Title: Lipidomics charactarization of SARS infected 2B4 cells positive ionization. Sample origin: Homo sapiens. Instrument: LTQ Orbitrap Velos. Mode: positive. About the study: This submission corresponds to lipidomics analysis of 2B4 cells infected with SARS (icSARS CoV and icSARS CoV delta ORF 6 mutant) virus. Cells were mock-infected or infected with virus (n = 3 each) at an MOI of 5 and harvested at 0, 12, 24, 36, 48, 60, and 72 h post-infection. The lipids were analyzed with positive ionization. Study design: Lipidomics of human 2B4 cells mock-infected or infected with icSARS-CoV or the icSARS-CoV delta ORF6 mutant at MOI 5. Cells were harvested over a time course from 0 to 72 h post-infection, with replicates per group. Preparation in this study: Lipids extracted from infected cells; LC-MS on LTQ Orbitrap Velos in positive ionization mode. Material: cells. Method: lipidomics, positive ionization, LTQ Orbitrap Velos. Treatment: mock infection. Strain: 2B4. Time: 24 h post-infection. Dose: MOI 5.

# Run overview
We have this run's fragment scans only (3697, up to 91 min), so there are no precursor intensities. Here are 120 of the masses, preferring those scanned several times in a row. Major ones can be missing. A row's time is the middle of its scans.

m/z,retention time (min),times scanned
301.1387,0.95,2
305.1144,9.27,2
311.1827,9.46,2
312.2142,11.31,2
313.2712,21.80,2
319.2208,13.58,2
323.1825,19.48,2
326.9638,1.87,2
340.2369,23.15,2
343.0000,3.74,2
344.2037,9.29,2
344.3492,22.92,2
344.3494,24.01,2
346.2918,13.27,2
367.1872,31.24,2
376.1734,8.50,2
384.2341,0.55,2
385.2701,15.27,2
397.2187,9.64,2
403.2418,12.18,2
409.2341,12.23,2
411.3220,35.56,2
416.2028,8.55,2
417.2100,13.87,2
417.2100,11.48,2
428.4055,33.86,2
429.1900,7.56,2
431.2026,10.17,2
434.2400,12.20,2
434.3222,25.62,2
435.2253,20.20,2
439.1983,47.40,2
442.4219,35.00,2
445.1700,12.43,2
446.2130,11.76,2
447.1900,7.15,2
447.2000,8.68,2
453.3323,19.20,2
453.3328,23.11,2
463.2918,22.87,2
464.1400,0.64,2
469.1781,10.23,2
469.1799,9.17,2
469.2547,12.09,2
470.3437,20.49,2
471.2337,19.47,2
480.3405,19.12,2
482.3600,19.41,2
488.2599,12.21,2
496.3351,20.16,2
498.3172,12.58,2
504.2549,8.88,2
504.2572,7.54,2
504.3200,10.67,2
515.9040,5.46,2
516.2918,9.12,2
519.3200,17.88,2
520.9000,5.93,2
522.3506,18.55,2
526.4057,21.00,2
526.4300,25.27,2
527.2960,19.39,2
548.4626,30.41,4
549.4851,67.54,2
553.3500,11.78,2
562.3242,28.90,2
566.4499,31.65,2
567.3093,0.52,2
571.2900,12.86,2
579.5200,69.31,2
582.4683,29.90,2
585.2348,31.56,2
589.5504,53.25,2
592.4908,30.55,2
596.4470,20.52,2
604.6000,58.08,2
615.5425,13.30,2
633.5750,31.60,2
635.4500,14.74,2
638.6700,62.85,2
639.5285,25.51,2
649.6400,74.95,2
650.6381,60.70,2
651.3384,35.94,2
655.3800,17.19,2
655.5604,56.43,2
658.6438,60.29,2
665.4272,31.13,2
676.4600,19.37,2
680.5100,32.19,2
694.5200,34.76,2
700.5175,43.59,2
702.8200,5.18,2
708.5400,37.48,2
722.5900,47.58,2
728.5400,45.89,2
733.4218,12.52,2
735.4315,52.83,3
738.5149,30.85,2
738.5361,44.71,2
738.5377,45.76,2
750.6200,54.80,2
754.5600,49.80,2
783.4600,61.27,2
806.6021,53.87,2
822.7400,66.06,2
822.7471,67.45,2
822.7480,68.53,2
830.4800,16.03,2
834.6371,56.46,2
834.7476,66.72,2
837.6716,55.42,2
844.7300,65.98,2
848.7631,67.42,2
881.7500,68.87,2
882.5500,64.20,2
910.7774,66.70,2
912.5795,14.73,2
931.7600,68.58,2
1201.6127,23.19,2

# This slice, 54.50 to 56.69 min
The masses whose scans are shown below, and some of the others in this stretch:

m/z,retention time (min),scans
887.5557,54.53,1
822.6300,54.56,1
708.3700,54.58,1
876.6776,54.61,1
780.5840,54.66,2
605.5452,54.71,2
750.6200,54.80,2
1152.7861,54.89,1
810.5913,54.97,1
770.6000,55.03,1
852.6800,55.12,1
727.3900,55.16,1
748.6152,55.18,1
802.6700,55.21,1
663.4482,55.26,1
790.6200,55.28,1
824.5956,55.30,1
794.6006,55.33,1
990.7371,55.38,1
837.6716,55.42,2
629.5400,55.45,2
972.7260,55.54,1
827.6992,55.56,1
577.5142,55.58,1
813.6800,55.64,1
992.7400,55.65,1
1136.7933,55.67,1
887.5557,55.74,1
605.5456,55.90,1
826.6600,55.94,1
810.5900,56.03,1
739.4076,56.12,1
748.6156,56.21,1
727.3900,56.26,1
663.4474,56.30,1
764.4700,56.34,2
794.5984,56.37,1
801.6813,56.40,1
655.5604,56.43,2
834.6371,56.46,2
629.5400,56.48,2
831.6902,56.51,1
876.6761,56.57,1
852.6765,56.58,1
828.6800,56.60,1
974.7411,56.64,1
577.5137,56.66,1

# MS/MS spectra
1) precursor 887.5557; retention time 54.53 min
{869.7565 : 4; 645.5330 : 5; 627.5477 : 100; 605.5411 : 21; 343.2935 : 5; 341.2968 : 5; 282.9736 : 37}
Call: Composition C45H85NaO13P+; not identified further. This scan alone may not settle the call.

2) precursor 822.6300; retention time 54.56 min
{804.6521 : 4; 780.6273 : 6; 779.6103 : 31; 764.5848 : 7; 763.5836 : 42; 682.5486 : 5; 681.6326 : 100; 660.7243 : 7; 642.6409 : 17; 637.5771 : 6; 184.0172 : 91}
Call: Best ion formula, uncertain: C48H89NO7P+. This scan alone may not settle the call.

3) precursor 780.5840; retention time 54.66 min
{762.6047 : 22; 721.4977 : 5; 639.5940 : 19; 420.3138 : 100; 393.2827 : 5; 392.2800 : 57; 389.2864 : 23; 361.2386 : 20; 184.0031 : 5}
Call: C45H83NO7P+; most likely C45H82NO7P as [M+H]+. No structure assigned. This scan alone may not settle the call.
Peak assignments:
  361.2386: C25H31NO+•

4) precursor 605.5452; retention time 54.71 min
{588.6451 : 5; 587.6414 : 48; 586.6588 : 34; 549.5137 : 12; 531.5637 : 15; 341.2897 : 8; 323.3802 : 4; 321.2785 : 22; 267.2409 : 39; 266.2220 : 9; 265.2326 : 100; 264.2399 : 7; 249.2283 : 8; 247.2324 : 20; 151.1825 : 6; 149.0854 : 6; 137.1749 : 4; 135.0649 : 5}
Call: Composition C39H73O4+; not identified further. This scan alone may not settle the call.

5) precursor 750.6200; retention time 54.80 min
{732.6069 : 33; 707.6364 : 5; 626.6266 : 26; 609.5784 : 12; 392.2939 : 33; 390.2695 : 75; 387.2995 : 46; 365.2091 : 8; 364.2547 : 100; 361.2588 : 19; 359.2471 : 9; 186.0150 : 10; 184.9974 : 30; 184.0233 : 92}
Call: Best ion formula, uncertain: C45H84NO7+. This scan alone may not settle the call.

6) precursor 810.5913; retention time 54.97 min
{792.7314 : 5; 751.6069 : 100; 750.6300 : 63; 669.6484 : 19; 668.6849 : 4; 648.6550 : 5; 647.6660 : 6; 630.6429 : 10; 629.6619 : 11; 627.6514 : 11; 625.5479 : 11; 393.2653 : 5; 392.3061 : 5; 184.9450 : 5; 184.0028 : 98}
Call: Best ion formula, uncertain: C46H85NO8P+. This scan alone may not settle the call.

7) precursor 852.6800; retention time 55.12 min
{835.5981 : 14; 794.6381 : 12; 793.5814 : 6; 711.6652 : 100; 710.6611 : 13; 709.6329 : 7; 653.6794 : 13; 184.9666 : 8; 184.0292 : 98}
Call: Best ion formula, uncertain: C50H95NO7P+. This scan alone may not settle the call.

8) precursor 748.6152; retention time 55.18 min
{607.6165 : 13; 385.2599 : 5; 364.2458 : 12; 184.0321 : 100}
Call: Best ion formula, uncertain: C42H87NO7P+. This scan alone may not settle the call.

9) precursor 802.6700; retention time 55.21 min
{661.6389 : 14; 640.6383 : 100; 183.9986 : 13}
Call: Best ion formula, uncertain: C46H92NO9+. This scan alone may not settle the call.

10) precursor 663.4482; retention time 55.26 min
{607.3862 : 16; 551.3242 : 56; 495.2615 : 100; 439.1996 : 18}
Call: [M+H]+ of C42H63O4P; probably Tris(2,4-di-tert-butylphenyl)phosphate, CC(C)(C)c1ccc(OP(=O)(Oc2ccc(C(C)(C)C)cc2C(C)(C)C)Oc2ccc(C(C)(C)C)cc2C(C)(C)C)c(C(C)(C)C)c1 or a near isomer. Likely class: Organic phosphoric acids and derivatives.
Peak assignments:
  607.3862: C38H56O4P+ (loss of C4H8)
  551.3242: C34H48O4P+
  495.2615: C30H40O4P+
  439.1996: C26H32O4P+
Chance of each structure for C42H63O4P [M+H]+:
  Tris(2,4-di-tert-butylphenyl)phosphate, CC(C)(C)c1ccc(OP(=O)(Oc2ccc(C(C)(C)C)cc2C(C)(C)C)Oc2ccc(C(C)(C)C)cc2C(C)(C)C)c(C(C)(C)C)c1: 40%
  tris(3,5-ditert-butylphenyl) phosphate, CC(C)(C)c1cc(OP(=O)(Oc2cc(C(C)(C)C)cc(C(C)(C)C)c2)Oc2cc(C(C)(C)C)cc(C(C)(C)C)c2)cc(C(C)(C)C)c1: 4%
  other: 56%

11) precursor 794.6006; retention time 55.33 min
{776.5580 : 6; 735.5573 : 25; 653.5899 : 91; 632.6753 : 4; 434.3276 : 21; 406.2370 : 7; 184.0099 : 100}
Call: Best ion formula, uncertain: C46H85NO7P+. This scan alone may not settle the call.

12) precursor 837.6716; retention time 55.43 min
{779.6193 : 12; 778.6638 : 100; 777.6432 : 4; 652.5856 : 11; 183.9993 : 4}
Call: Probably SM 42:1;O2, C47H95N2O6P, as [M+Na]+. This scan alone may not settle the call.
Peak assignments:
  779.6193: C45H89NaO6P+ (loss of C2H6N2)
  777.6432: C46H91NaO5P+ (loss of CH4N2O)

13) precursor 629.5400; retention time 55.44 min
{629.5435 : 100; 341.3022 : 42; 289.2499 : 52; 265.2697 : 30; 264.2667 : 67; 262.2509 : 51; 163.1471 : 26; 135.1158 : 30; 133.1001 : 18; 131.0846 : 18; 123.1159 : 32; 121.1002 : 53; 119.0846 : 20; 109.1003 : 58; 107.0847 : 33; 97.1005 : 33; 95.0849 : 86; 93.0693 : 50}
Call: Ranked ion formulas (unconfirmed): C36H73N2O6+, score 0.51. If C36H73N2O6+: assigned product ions: 341.3022 C21H41O3+, 289.2499 C20H33O+, 264.2667 C18H34N+, 262.2509 C18H32N+, 163.1471 C12H19+, 135.1158 C10H15+, 133.1001 C10H13+, 131.0846 C10H11+, 123.1159 C9H15+, 121.1002 C9H13+, 119.0846 C9H11+, 109.1003 C8H13+, 107.0847 C8H11+, 97.1005 C7H13+, 95.0849 C7H11+, 93.0693 C7H9+.

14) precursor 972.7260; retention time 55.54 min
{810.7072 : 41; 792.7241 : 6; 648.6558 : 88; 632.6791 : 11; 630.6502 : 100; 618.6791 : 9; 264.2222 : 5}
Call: Composition C54H102NO13+; not identified further. This scan alone may not settle the call.

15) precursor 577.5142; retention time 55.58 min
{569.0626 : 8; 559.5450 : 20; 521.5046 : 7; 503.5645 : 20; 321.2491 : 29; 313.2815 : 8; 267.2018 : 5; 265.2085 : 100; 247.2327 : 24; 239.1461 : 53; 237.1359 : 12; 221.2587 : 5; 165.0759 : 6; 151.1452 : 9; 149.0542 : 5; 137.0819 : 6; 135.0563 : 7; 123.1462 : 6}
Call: Best ion formula, uncertain: C37H69O4+. This scan alone may not settle the call.

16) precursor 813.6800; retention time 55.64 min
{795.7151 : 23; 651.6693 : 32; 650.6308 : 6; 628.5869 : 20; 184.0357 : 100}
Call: Best ion formula, uncertain: C47H94N2O6P+. This scan alone may not settle the call.
Peak assignments:
  651.6693: C42H87N2O2+
  184.0357: C4H11NO5P+

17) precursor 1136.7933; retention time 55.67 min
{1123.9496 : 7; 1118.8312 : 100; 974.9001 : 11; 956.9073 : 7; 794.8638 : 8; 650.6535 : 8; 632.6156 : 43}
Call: Best ion formula, uncertain: C60H114NO18+. This scan alone may not settle the call. Some main peaks are unassigned, so the spectrum may be mixed.

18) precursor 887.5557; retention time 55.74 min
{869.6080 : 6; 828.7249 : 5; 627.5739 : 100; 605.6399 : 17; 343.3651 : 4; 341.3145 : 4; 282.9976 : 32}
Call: Composition C45H85NaO13P+; not identified further. This scan alone may not settle the call.

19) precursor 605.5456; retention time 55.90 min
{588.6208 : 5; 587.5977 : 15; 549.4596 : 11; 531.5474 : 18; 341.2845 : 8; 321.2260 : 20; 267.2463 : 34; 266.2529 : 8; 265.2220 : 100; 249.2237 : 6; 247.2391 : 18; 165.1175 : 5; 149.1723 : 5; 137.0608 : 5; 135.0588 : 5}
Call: Best ion formula, uncertain: C39H73O4+.

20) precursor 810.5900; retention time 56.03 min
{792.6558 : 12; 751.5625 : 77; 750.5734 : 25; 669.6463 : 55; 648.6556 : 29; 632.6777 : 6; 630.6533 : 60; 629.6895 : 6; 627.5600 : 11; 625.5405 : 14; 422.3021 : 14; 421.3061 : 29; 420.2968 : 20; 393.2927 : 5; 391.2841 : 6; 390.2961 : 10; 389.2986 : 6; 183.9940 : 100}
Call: Best ion formula, uncertain: C46H85NO8P+. This scan alone may not settle the call.

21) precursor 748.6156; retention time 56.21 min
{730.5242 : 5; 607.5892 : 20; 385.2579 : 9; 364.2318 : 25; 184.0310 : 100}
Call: Best ion formula, uncertain: C42H87NO7P+. This scan alone may not settle the call.

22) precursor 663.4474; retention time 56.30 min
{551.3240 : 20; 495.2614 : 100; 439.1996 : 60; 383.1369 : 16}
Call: [M+H]+ of C42H63O4P; probably Tris(2,4-di-tert-butylphenyl)phosphate, CC(C)(C)c1ccc(OP(=O)(Oc2ccc(C(C)(C)C)cc2C(C)(C)C)Oc2ccc(C(C)(C)C)cc2C(C)(C)C)c(C(C)(C)C)c1 or a near isomer. Likely class: Organic phosphoric acids and derivatives.
Peak assignments:
  551.3240: C34H48O4P+
  495.2614: C30H40O4P+
  439.1996: C26H32O4P+
  383.1369: C22H24O4P+
Chance of each structure for C42H63O4P [M+H]+:
  Tris(2,4-di-tert-butylphenyl)phosphate, CC(C)(C)c1ccc(OP(=O)(Oc2ccc(C(C)(C)C)cc2C(C)(C)C)Oc2ccc(C(C)(C)C)cc2C(C)(C)C)c(C(C)(C)C)c1: 43%
  tris(3,5-ditert-butylphenyl) phosphate, CC(C)(C)c1cc(OP(=O)(Oc2cc(C(C)(C)C)cc(C(C)(C)C)c2)Oc2cc(C(C)(C)C)cc(C(C)(C)C)c2)cc(C(C)(C)C)c1: 3%
  other: 54%

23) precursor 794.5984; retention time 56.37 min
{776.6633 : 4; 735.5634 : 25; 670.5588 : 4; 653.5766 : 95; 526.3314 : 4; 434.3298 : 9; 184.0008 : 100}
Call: Best ion formula, uncertain: C46H85NO7P+.
Peak assignments:
  735.5634: C44H80O6P+ (loss of C2H5NO)

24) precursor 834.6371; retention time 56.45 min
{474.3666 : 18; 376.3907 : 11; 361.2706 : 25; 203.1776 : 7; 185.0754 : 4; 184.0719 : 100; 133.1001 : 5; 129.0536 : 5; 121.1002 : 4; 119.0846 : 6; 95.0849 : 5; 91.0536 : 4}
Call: Fragments with one fitting formula: 133.1001 C10H13+, 119.0846 C9H11+.

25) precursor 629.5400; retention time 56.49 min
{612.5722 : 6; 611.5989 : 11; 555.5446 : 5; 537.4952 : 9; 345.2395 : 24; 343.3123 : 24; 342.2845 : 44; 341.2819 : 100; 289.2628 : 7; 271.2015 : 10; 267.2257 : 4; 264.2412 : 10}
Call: Ranked ion formulas (unconfirmed): C36H73N2O6+, score 0.31.

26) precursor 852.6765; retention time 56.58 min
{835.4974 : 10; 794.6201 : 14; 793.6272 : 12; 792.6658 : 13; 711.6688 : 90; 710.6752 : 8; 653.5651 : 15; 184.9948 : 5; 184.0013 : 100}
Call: Best ion formula, uncertain: C50H95NO7P+. This scan alone may not settle the call.

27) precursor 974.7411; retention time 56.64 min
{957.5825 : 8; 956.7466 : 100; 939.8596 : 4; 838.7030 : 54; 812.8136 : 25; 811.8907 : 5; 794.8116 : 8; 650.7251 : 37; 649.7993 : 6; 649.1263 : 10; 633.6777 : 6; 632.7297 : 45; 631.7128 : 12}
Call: Best ion formula, uncertain: C54H104NO13+. This scan alone may not settle the call.

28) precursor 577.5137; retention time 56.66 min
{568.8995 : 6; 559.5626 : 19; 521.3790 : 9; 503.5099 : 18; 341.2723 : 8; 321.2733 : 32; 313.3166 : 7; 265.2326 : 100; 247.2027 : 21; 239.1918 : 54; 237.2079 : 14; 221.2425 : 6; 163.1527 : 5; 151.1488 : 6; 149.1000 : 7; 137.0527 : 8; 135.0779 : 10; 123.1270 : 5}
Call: Composition C37H69O4+; not identified further. This scan alone may not settle the call.

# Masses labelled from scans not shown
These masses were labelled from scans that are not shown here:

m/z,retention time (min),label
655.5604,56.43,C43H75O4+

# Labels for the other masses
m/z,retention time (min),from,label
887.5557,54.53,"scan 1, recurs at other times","probably C45H85NaO13P+ (perhaps background, or a peak's tail)"
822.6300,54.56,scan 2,tentatively C48H89NO7P+
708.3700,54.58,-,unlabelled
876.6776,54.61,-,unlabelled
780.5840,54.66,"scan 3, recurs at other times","probably C45H82NO7P [M+H]+ (perhaps background, or a peak's tail)"
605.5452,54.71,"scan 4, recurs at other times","probably C39H73O4+ (perhaps background, or a peak's tail)"
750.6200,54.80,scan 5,tentatively C45H84NO7+
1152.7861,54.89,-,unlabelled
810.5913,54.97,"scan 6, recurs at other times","tentatively C46H85NO8P+ (perhaps background, or a peak's tail)"
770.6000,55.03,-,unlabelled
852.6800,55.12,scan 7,tentatively C50H95NO7P+
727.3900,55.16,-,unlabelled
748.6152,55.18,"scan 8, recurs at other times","tentatively C42H87NO7P+ (perhaps background, or a peak's tail)"
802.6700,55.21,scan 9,tentatively C46H92NO9+
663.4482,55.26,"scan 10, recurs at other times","likely Tris(2,4-di-tert-butylphenyl)phosphate or an isomer, C42H63O4P [M+H]+, usually a lab contaminant (perhaps background, or a peak's tail)"
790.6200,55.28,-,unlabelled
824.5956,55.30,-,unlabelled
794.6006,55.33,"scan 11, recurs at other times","tentatively C46H85NO7P+ (perhaps background, or a peak's tail)"
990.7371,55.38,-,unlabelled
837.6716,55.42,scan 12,"likely SM 42:1;O2, C47H95N2O6P [M+Na]+"
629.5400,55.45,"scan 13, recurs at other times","unlabelled (perhaps background, or a peak's tail)"
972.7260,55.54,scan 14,probably C54H102NO13+
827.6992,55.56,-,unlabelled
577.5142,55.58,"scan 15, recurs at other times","tentatively C37H69O4+ (perhaps background, or a peak's tail)"
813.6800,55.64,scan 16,tentatively C47H94N2O6P+
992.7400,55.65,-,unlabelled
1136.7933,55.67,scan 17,tentatively C60H114NO18+ (the spectrum may be mixed)
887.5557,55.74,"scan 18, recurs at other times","probably C45H85NaO13P+ (perhaps background, or a peak's tail)"
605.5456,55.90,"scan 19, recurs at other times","tentatively C39H73O4+ (perhaps background, or a peak's tail)"
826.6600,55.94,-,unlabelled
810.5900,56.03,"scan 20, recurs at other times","tentatively C46H85NO8P+ (perhaps background, or a peak's tail)"
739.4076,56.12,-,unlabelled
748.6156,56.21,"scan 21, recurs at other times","tentatively C42H87NO7P+ (perhaps background, or a peak's tail)"
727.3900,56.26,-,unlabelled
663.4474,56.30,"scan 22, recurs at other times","likely Tris(2,4-di-tert-butylphenyl)phosphate or an isomer, C42H63O4P [M+H]+, usually a lab contaminant (perhaps background, or a peak's tail)"
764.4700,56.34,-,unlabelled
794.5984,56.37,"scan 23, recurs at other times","tentatively C46H85NO7P+ (perhaps background, or a peak's tail)"
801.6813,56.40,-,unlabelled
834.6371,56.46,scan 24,unlabelled
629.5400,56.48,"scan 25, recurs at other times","unlabelled (perhaps background, or a peak's tail)"
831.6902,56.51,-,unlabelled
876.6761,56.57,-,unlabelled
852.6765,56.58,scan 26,tentatively C50H95NO7P+
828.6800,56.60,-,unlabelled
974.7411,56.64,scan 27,tentatively C54H104NO13+
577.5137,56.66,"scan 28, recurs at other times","probably C37H69O4+ (perhaps background, or a peak's tail)"